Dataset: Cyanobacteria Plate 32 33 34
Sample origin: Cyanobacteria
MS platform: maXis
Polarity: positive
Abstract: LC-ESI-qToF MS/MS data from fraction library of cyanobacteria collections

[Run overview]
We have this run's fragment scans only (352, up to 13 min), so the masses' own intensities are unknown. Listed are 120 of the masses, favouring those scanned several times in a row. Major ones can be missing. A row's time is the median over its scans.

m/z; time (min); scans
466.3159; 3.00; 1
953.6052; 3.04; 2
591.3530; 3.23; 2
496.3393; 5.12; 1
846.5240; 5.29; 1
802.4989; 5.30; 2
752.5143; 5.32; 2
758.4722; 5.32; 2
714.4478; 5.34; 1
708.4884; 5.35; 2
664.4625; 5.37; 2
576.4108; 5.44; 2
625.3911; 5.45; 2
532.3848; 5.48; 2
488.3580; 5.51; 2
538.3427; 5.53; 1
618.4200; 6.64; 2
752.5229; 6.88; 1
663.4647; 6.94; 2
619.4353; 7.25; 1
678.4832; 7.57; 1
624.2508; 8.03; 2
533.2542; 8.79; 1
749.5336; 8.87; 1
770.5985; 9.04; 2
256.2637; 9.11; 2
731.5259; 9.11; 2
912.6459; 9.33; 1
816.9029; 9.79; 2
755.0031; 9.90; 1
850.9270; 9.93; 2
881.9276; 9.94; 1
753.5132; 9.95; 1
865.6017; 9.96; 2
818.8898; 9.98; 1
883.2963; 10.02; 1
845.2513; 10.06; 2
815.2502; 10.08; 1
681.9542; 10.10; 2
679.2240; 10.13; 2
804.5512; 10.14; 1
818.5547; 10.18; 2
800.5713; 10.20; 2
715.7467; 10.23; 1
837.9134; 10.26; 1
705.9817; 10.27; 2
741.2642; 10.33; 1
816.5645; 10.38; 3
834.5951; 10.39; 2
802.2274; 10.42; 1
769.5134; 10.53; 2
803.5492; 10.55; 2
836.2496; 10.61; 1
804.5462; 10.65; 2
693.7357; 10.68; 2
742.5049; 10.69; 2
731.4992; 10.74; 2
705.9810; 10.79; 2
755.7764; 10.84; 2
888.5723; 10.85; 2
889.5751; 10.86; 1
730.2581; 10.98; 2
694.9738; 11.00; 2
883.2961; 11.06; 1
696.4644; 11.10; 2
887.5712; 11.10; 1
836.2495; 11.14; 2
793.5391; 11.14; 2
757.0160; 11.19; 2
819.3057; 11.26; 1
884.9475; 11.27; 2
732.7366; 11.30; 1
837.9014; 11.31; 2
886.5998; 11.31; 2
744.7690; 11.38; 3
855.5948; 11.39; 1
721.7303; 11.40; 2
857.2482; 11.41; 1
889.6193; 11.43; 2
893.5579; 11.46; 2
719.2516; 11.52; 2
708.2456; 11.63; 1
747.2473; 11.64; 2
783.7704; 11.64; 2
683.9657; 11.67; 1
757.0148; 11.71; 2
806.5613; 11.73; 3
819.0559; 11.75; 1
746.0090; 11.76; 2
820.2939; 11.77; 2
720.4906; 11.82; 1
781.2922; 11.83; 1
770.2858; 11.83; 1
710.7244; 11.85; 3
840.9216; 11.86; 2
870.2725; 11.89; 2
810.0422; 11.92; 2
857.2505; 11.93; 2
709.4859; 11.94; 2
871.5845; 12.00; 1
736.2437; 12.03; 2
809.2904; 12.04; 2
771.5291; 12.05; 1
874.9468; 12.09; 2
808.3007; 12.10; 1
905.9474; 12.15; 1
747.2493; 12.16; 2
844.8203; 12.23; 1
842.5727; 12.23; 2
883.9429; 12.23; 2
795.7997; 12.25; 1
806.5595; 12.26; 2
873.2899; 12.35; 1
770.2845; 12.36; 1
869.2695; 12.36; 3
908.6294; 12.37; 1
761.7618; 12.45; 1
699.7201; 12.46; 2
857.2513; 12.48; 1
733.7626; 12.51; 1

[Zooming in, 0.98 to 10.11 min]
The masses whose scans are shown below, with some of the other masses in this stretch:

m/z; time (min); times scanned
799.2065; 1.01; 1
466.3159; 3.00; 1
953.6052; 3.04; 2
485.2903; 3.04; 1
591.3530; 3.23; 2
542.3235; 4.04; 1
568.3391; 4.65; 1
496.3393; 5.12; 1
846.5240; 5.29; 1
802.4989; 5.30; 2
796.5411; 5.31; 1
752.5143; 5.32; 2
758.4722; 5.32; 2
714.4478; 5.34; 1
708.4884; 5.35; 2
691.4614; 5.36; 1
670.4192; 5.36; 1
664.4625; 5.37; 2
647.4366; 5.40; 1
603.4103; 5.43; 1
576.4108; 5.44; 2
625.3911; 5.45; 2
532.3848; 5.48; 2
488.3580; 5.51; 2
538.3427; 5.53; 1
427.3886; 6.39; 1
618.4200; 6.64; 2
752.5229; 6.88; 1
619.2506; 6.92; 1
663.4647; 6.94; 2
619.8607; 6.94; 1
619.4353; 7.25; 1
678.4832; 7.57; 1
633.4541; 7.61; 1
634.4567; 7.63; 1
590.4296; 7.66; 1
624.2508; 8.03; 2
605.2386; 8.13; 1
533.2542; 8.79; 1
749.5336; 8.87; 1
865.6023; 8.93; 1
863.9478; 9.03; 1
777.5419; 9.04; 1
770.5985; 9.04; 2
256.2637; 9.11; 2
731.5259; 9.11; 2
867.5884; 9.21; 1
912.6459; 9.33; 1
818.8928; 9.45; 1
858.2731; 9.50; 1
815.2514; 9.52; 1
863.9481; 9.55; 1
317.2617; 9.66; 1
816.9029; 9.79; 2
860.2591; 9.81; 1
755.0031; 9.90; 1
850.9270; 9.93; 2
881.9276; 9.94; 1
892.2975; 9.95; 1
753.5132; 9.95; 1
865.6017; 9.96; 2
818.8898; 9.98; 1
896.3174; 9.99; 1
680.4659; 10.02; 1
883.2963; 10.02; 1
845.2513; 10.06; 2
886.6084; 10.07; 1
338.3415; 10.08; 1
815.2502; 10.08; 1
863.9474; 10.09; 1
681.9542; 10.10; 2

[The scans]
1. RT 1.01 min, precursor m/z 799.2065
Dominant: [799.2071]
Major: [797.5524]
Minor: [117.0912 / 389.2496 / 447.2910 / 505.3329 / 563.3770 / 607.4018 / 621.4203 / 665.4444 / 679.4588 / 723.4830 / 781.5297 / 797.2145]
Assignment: Unknown.

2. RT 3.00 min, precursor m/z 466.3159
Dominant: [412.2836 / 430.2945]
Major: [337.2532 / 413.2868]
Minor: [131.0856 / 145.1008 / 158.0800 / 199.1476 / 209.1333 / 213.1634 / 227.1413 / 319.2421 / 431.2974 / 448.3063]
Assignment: Tentative: glycocholic acid (C26H43NO6, [M+H]+), CC(CCC(=O)NCC(=O)O)C1CCC2C3C(O)CC4CC(O)CCC4(C)C3CC(O)C12C, or a close isomer.
Assigned peaks:
- 158.0800 C7H12NO3+
- 199.1476 C15H19+
- 209.1333 C16H17+
- 213.1634 C16H21+
- 319.2421 C24H31+
- 337.2532 C24H33O+
- 412.2836 C26H38NO3+ (loss of 3 H2O)
- 430.2945 C26H40NO4+ (loss of 2 H2O)
- 448.3063 C26H42NO5+ (loss of H2O)

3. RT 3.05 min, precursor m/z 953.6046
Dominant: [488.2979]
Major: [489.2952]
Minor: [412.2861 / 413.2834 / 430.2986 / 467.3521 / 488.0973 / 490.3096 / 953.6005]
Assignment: Appears at about the same time as scan 2, and together they fit one molecule, C26H43NO6, as [M+H]+ there and [2M+Na]+ here. So this ion is probably C52H86N2NaO12+.
Assigned peaks:
- 412.2861 C26H38NO3+
- 953.6005 C52H86N2NaO12+ (precursor)

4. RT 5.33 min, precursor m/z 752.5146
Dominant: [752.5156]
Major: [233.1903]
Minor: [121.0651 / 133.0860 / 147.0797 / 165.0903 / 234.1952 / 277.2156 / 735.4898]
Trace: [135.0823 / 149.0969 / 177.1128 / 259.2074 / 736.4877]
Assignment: Likely formula C38H70O13 ([M+NH4]+, ion C38H74NO13+). (p = 0.96).
Assigned peaks:
- 121.0651 C8H9O+
- 133.0860 C6H13O3+
- 147.0797 C10H11O+
- 149.0969 C10H13O+
- 165.0903 C10H13O2+
- 177.1128 C8H17O4+
- 233.1903 C16H25O+
- 277.2156 C18H29O2+
- 735.4898 C38H71O13+ (loss of NH3)
- 736.4877 C37H70NO13+ (loss of CH4)
- 752.5156 C38H74NO13+ (precursor)
Ranked candidates for C38H70O13 [M+NH4]+:
- CC(C)(C)CC(C)(C)c1ccc(OCCOCCOCCOCCOCCOCCOCCOCCOCCOCCOCCOCCO)cc1, p=0.48
- CCCCCCCCc1ccc(OCCOCCOCCOCCOCCOCCOCCOCCOCCOCCOCCOCCO)cc1, p=0.12
- something else, p=0.40

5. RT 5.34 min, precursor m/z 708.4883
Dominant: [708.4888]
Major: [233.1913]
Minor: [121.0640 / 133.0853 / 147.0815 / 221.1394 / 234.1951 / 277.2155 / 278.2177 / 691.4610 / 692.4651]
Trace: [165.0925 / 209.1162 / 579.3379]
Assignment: Likely formula C36H66O12 ([M+NH4]+, ion C36H70NO12+). (p = 0.77).
Assigned peaks:
- 121.0640 C8H9O+
- 133.0853 C6H13O3+
- 147.0815 C10H11O+
- 209.1162 C12H17O3+
- 221.1394 C10H21O5+
- 233.1913 C16H25O+
- 277.2155 C18H29O2+
- 579.3379 C28H51O12+
- 691.4610 C36H67O12+ (loss of NH3)
- 708.4888 C36H70NO12+ (precursor)
Ranked candidates for C36H66O12 [M+NH4]+:
- CCCCCCCCc1ccc(OCCOCCOCCOCCOCCOCCOCCOCCOCCOCCOCCO)cc1, p=0.48
- Octoxynol-11, CC(C)(C)CC(C)(C)c1ccc(OCCOCCOCCOCCOCCOCCOCCOCCOCCOCCOCCO)cc1, p=0.16
- something else, p=0.36

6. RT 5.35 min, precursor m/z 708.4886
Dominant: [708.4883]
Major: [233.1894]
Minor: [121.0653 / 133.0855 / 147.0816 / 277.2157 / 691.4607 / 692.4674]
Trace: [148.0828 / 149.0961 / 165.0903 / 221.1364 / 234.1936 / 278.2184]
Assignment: Likely formula C36H66O12 ([M+NH4]+, ion C36H70NO12+). (p = 0.93).
Assigned peaks:
- 121.0653 C8H9O+
- 133.0855 C6H13O3+
- 149.0961 C10H13O+
- 165.0903 C10H13O2+
- 233.1894 C16H25O+
- 277.2157 C18H29O2+
- 691.4607 C36H67O12+ (loss of NH3)
- 708.4883 C36H70NO12+ (precursor)
Ranked candidates for C36H66O12 [M+NH4]+:
- Octoxynol-11, CC(C)(C)CC(C)(C)c1ccc(OCCOCCOCCOCCOCCOCCOCCOCCOCCOCCOCCO)cc1, p=0.51
- CCCCCCCCc1ccc(OCCOCCOCCOCCOCCOCCOCCOCCOCCOCCOCCO)cc1, p=0.11
- something else, p=0.38

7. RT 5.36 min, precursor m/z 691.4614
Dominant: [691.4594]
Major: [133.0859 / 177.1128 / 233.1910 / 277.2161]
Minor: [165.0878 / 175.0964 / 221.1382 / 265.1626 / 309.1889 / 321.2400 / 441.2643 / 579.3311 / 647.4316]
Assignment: Appears at about the same time as scan 5, and the two masses fit one molecule, C36H66O12, as [M+NH4]+ there and [M+H]+ here. [M+H]+ of C36H66O12; a weak lead is Octoxynol-11, CC(C)(C)CC(C)(C)c1ccc(OCCOCCOCCOCCOCCOCCOCCOCCOCCOCCOCCO)cc1 or something close to it. (p = 0.51).
Assigned peaks:
- 133.0859 C6H13O3+
- 175.0964 C8H15O4+
- 177.1128 C8H17O4+
- 221.1382 C10H21O5+
- 233.1910 C16H25O+
- 265.1626 C12H25O6+
- 277.2161 C18H29O2+
- 309.1889 C14H29O7+
- 691.4594 C36H67O12+ (precursor)
Ranked candidates for C36H66O12 [M+H]+:
- Octoxynol-11, CC(C)(C)CC(C)(C)c1ccc(OCCOCCOCCOCCOCCOCCOCCOCCOCCOCCOCCO)cc1, p=0.34
- CCCCCCCCc1ccc(OCCOCCOCCOCCOCCOCCOCCOCCOCCOCCOCCO)cc1, p=0.11
- something else, p=0.55

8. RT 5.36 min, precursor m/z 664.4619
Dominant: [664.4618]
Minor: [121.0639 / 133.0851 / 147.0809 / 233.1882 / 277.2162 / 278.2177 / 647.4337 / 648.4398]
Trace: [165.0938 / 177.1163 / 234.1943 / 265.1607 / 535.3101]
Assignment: Tentatively Oxtoxynol-10, CC(C)(C)CC(C)(C)c1ccc(OCCOCCOCCOCCOCCOCCOCCOCCOCCOCCO)cc1 (C34H62O11, [M+NH4]+). (p = 0.59).
Assigned peaks:
- 121.0639 C8H9O+
- 133.0851 C6H13O3+
- 147.0809 C10H11O+
- 277.2162 C18H29O2+
- 535.3101 C26H47O11+
- 647.4337 C34H63O11+ (loss of NH3)
- 664.4618 C34H66NO11+ (precursor)
Ranked candidates for C34H62O11 [M+NH4]+:
- Oxtoxynol-10, CC(C)(C)CC(C)(C)c1ccc(OCCOCCOCCOCCOCCOCCOCCOCCOCCOCCO)cc1, p=0.59
- CCCCCCCCc1ccc(OCCOCCOCCOCCOCCOCCOCCOCCOCCOCCO)cc1, p=0.10
- CCCCCC(C)(C)c1ccc(OCCOCCOCCOCCOCCOCCOCCOCCOCCOCCO)cc1, p=0.04
- something else, p=0.27

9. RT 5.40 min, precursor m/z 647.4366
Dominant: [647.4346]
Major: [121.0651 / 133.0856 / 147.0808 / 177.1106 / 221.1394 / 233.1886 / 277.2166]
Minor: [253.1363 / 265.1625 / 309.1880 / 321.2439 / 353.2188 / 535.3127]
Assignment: Comes out with scan 8, and together they fit one molecule, C34H62O11, as [M+NH4]+ there and [M+H]+ here. [M+H]+ of C34H62O11; a weak lead is Oxtoxynol-10, CC(C)(C)CC(C)(C)c1ccc(OCCOCCOCCOCCOCCOCCOCCOCCOCCOCCO)cc1 or something close to it. (p = 0.52).
Assigned peaks:
- 121.0651 C8H9O+
- 133.0856 C6H13O3+
- 147.0808 C10H11O+
- 221.1394 C10H21O5+
- 233.1886 C16H25O+
- 277.2166 C18H29O2+
- 321.2439 C20H33O3+
- 353.2188 C16H33O8+
- 535.3127 C26H47O11+
- 647.4346 C34H63O11+ (precursor)
Ranked candidates for C34H62O11 [M+H]+:
- Oxtoxynol-10, CC(C)(C)CC(C)(C)c1ccc(OCCOCCOCCOCCOCCOCCOCCOCCOCCOCCO)cc1, p=0.36
- CCCCCC(C)(C)c1ccc(OCCOCCOCCOCCOCCOCCOCCOCCOCCOCCO)cc1, p=0.06
- CCCCCCCCc1ccc(OCCOCCOCCOCCOCCOCCOCCOCCOCCOCCO)cc1, p=0.03
- something else, p=0.55

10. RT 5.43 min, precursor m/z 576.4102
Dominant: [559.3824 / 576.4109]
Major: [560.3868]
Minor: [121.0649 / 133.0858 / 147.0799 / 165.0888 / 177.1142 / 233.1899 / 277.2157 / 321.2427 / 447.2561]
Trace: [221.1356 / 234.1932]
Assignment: [M+NH4]+ of C30H54O9, probably Anapoe-X-114, CC(C)(C)CC(C)(C)c1ccc(OCCOCCOCCOCCOCCOCCOCCOCCO)cc1. (p = 0.73).
Assigned peaks:
- 121.0649 C8H9O+
- 133.0858 C6H13O3+ (*CCOCCOCCO)
- 147.0799 C10H11O+
- 177.1142 C11H15NO+•
- 233.1899 C16H25O+ (*CCOc1ccc(C(C)(C)CC(C)(C)C)cc1)
- 277.2157 C18H29O2+ (*CCOCCOc1ccc(C(C)(C)CC(C)(C)C)cc1)
- 447.2561 C22H39O9+ (*c1ccc(OCCOCCOCCOCCOCCOCCOCCOCCO)cc1)
- 559.3824 C30H55O9+ (loss of NH3)
- 576.4109 C30H58NO9+ (precursor)
Ranked candidates for C30H54O9 [M+NH4]+:
- Anapoe-X-114, CC(C)(C)CC(C)(C)c1ccc(OCCOCCOCCOCCOCCOCCOCCOCCO)cc1, p=0.73
- CCCCCCCCc1ccc(OCCOCCOCCOCCOCCOCCOCCOCCO)cc1, p=0.04
- something else, p=0.23

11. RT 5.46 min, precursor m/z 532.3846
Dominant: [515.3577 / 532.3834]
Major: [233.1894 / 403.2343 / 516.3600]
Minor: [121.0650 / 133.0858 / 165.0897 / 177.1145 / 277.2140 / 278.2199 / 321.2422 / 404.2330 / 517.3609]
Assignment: Best ion formula, uncertain: C28H54NO8+. This ion alone may not settle the call. (p = 0.64).
Assigned peaks:
- 121.0650 C8H9O+
- 233.1894 C16H25O+
- 403.2343 C20H35O8+
- 515.3577 C28H51O8+ (loss of NH3)
- 532.3834 C28H54NO8+ (precursor)

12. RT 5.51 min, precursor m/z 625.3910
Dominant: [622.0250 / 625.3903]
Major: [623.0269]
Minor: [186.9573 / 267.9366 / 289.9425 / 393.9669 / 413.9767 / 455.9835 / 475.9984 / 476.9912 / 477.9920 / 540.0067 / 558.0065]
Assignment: Best ion formula, uncertain: C34H57O10+. The call may need more than this one scan. Much of the strong signal is not assigned to this ion.

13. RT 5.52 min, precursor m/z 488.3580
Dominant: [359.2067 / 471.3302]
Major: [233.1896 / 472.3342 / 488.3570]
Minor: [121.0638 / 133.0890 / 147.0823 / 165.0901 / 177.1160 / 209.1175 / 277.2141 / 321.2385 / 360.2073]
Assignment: [M+NH4]+ of C26H46O7, probably CC(C)(C)CC(C)(C)c1ccc(OCCOCCOCCOCCOCCOCCO)cc1. (p = 0.75).
Assigned peaks:
- 121.0638 C8H9O+
- 165.0901 C10H13O2+
- 209.1175 C12H17O3+
- 233.1896 C16H25O+ (*CCOc1ccc(C(C)(C)CC(C)(C)C)cc1)
- 359.2067 C18H31O7+ (*c1ccc(OCCOCCOCCOCCOCCOCCO)cc1)
- 471.3302 C26H47O7+ (loss of NH3)
- 488.3570 C26H50NO7+ (precursor)
Ranked candidates for C26H46O7 [M+NH4]+:
- CC(C)(C)CC(C)(C)c1ccc(OCCOCCOCCOCCOCCOCCO)cc1, p=0.75
- something else, p=0.25

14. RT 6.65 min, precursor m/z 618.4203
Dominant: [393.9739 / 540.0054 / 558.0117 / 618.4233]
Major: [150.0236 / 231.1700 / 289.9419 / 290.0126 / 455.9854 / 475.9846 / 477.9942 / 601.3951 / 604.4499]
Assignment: Ion formula C32H60NO10+; adduct and structure open. A better scan would help confirm this. Much of the strong signal is not assigned to this ion.

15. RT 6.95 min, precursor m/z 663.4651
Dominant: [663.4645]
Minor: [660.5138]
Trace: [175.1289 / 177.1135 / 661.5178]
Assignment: Ion formula C33H68NaO11+; adduct and structure open. This ion alone may not settle the call.

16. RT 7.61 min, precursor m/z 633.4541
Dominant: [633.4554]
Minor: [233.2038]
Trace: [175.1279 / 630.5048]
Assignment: Ion formula C32H66NaO10+; adduct and structure open. This ion alone may not settle the call.

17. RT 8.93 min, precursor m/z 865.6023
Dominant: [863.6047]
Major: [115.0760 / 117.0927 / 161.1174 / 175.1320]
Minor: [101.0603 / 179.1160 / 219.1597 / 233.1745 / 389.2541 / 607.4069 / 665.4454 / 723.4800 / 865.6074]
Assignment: By mass alone: 115.0760 C6H11O2+, 101.0603 C5H9O2+.

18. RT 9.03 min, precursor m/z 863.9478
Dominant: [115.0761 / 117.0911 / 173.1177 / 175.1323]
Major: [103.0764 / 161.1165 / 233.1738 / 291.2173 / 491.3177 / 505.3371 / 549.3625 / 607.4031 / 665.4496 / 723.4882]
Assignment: By mass alone: 115.0761 C6H11O2+, 103.0764 C5H11O2+.

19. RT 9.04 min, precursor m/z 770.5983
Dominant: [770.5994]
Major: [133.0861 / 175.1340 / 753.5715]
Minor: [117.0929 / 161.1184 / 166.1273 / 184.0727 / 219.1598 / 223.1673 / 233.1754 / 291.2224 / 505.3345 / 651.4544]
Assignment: Precursor loses NH3 to 753.5715.

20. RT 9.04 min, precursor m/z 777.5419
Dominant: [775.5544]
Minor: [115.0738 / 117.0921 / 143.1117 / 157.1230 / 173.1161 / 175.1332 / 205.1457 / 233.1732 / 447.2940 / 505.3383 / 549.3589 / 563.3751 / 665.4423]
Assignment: By mass alone: 157.1230 C9H17O2+, 117.0921 C6H13O2+.

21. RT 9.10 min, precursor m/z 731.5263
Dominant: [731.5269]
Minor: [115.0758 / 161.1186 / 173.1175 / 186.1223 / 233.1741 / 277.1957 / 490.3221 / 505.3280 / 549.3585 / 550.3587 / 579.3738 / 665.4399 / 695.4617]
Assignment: Best ion formula, uncertain: C38H76NaO11+. This ion alone may not settle the call.

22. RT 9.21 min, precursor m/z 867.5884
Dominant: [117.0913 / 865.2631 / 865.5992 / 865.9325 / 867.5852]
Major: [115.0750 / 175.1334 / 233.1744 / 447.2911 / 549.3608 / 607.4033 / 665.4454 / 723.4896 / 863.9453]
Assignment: By mass alone: 117.0913 C6H13O2+.

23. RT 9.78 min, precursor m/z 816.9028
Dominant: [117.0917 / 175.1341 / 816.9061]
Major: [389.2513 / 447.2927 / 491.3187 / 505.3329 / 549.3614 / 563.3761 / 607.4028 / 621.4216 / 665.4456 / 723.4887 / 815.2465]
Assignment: By mass alone: 117.0917 C6H13O2+.

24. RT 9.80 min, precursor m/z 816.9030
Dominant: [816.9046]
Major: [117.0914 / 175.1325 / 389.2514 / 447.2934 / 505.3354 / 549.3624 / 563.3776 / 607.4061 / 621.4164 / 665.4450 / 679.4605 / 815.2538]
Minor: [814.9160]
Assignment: By mass alone: 117.0914 C6H13O2+.

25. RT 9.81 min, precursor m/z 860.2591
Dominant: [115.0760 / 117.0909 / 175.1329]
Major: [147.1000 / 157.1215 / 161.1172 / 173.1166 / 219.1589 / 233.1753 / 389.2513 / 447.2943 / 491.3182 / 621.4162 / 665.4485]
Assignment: By mass alone: 115.0760 C6H11O2+.

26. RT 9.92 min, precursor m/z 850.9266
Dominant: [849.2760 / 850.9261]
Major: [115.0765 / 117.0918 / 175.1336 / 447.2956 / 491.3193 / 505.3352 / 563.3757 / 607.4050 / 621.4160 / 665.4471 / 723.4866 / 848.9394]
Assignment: By mass alone: 117.0918 C6H13O2+.

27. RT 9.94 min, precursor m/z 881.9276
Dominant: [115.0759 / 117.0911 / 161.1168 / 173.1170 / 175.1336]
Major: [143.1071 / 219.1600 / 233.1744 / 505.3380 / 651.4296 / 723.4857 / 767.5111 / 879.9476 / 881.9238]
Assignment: By mass alone: 143.1071 C8H15O2+, 115.0759 C6H11O2+.

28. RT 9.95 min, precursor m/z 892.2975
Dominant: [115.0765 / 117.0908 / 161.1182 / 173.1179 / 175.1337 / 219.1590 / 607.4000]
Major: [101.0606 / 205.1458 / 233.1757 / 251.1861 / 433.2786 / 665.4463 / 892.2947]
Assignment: By mass alone: 101.0606 C5H9O2+.

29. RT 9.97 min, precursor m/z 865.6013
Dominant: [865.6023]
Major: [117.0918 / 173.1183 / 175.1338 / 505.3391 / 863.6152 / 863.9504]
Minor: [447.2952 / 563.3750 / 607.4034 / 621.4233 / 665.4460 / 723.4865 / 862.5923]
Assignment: By mass alone: 117.0918 C6H13O2+.

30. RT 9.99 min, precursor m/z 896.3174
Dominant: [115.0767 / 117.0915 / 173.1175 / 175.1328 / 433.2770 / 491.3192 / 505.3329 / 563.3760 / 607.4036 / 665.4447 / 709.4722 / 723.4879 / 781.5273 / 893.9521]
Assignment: By mass alone: 117.0915 C6H13O2+.

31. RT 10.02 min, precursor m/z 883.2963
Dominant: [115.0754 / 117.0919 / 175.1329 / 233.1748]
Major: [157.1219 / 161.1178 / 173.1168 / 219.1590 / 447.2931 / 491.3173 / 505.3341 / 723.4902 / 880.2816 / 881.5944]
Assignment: By mass alone: 117.0919 C6H13O2+.

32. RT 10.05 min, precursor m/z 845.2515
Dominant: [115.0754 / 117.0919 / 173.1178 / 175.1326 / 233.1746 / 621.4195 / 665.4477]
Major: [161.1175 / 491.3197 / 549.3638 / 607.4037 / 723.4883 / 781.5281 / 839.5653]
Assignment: By mass alone: 117.0919 C6H13O2+.

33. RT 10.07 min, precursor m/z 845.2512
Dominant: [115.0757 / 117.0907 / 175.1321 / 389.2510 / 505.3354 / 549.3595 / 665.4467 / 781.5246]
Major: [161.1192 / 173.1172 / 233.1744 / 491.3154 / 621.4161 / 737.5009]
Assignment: By mass alone: 115.0757 C6H11O2+.

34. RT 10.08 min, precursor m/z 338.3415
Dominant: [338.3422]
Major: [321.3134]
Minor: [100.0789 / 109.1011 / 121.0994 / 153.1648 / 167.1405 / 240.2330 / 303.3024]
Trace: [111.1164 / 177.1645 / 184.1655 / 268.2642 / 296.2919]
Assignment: [M+H]+ of FA 22:1 amide, C22H43NO. (p = 0.97).
Assigned peaks:
- 109.1011 C8H13+
- 111.1164 C8H15+
- 177.1645 C13H21+
- 240.2330 C15H30NO+ (loss of C7H14)
- 268.2642 C17H34NO+ (loss of C5H10)
- 303.3024 C22H39+ (loss of H2O + NH3)
- 321.3134 C22H41O+ (loss of NH3)
- 338.3422 C22H44NO+ (precursor)

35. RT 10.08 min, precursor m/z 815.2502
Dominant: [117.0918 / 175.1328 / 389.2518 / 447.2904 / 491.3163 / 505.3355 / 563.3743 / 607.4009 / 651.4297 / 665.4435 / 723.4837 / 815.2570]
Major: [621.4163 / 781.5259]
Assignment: By mass alone: 117.0918 C6H13O2+.

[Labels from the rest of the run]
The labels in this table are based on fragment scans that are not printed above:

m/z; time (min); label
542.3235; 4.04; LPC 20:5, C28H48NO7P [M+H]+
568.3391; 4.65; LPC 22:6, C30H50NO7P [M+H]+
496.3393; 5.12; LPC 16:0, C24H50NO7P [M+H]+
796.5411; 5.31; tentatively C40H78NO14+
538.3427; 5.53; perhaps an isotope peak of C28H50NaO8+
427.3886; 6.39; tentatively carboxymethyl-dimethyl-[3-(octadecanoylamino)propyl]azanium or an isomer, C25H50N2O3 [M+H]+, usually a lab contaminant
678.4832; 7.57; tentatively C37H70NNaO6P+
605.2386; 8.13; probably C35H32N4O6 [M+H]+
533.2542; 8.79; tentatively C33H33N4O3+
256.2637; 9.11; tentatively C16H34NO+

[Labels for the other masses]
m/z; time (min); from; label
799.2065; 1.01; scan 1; unknown
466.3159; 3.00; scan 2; tentatively glycocholic acid or an isomer, C26H43NO6 [M+H]+
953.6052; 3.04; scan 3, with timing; probably [2M+Na]+ of the molecule that gives 466.3159 (tentatively glycocholic acid or an isomer)
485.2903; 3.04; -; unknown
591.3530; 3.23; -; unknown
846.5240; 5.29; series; likely a PEG-type polymer or detergent, in a series 44.026 Da apart in neutral mass
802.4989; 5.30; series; likely a PEG-type polymer or detergent, in a series 44.026 Da apart in neutral mass
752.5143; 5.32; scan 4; probably C38H70O13 [M+NH4]+
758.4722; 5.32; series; likely a PEG-type polymer or detergent, in a series 44.026 Da apart in neutral mass
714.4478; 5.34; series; likely a PEG-type polymer or detergent, in a series 44.026 Da apart in neutral mass
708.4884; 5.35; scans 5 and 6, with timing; probably [M+NH4]+ of the molecule that gives 691.4614 (tentatively Octoxynol-11 or an isomer), usually a lab contaminant
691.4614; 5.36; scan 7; tentatively Octoxynol-11 or an isomer, C36H66O12 [M+H]+, usually a lab contaminant
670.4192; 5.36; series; likely a PEG-type polymer or detergent, in a series 44.026 Da apart in neutral mass
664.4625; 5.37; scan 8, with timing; probably [M+NH4]+ of the molecule that gives 647.4366 (tentatively Oxtoxynol-10 or an isomer), usually a lab contaminant
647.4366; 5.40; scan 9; tentatively Oxtoxynol-10 or an isomer, C34H62O11 [M+H]+, usually a lab contaminant
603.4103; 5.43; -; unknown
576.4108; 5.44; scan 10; likely Anapoe-X-114, C30H54O9 [M+NH4]+, usually a lab contaminant
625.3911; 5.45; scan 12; tentatively C34H57O10+ (the spectrum may be mixed)
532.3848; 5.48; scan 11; tentatively C28H54NO8+
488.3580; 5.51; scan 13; likely CC(C)(C)CC(C)(C)c1ccc(OCCOCCOCCOCCOCCOCCO)cc1, C26H46O7 [M+NH4]+, usually a lab contaminant
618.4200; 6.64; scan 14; probably C32H60NO10+ (the spectrum may be mixed)
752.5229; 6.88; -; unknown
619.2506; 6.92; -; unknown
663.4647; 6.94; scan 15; probably C33H68NaO11+
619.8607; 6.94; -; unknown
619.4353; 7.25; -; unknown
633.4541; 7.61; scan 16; probably C32H66NaO10+
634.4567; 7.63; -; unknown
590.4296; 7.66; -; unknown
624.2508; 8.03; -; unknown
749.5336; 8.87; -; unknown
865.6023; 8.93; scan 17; unknown
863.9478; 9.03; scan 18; unknown
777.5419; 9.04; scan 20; unknown
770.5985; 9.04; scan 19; unknown
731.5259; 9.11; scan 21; tentatively C38H76NaO11+
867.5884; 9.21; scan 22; unknown
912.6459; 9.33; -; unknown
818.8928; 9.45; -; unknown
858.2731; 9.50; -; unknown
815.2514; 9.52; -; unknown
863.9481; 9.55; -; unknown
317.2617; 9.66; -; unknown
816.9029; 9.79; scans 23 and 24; unknown
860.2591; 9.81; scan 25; unknown
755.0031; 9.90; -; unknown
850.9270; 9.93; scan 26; unknown
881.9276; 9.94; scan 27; unknown
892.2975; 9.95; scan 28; unknown
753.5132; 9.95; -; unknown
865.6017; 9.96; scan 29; unknown
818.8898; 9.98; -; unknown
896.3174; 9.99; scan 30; unknown
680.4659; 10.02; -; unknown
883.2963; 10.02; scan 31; unknown
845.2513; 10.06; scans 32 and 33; unknown
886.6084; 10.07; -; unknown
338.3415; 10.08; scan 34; FA 22:1 amide, C22H43NO [M+H]+, usually a lab contaminant
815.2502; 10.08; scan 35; unknown
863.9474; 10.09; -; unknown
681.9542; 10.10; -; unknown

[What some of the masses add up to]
- At 3.00 min, 2 masses probably come from one molecule, tentatively glycocholic acid or an isomer (C26H43NO6): 466.3159 [M+H]+ and 953.6052 [2M+Na]+.
- At 5.36 min, 2 masses probably come from one molecule, tentatively Octoxynol-11 or an isomer (C36H66O12), usually a lab contaminant: 691.4614 [M+H]+ and 708.4884 [M+NH4]+.
- At 5.40 min, 2 masses probably come from one molecule, tentatively Oxtoxynol-10 or an isomer (C34H62O11), usually a lab contaminant: 647.4366 [M+H]+ and 664.4625 [M+NH4]+.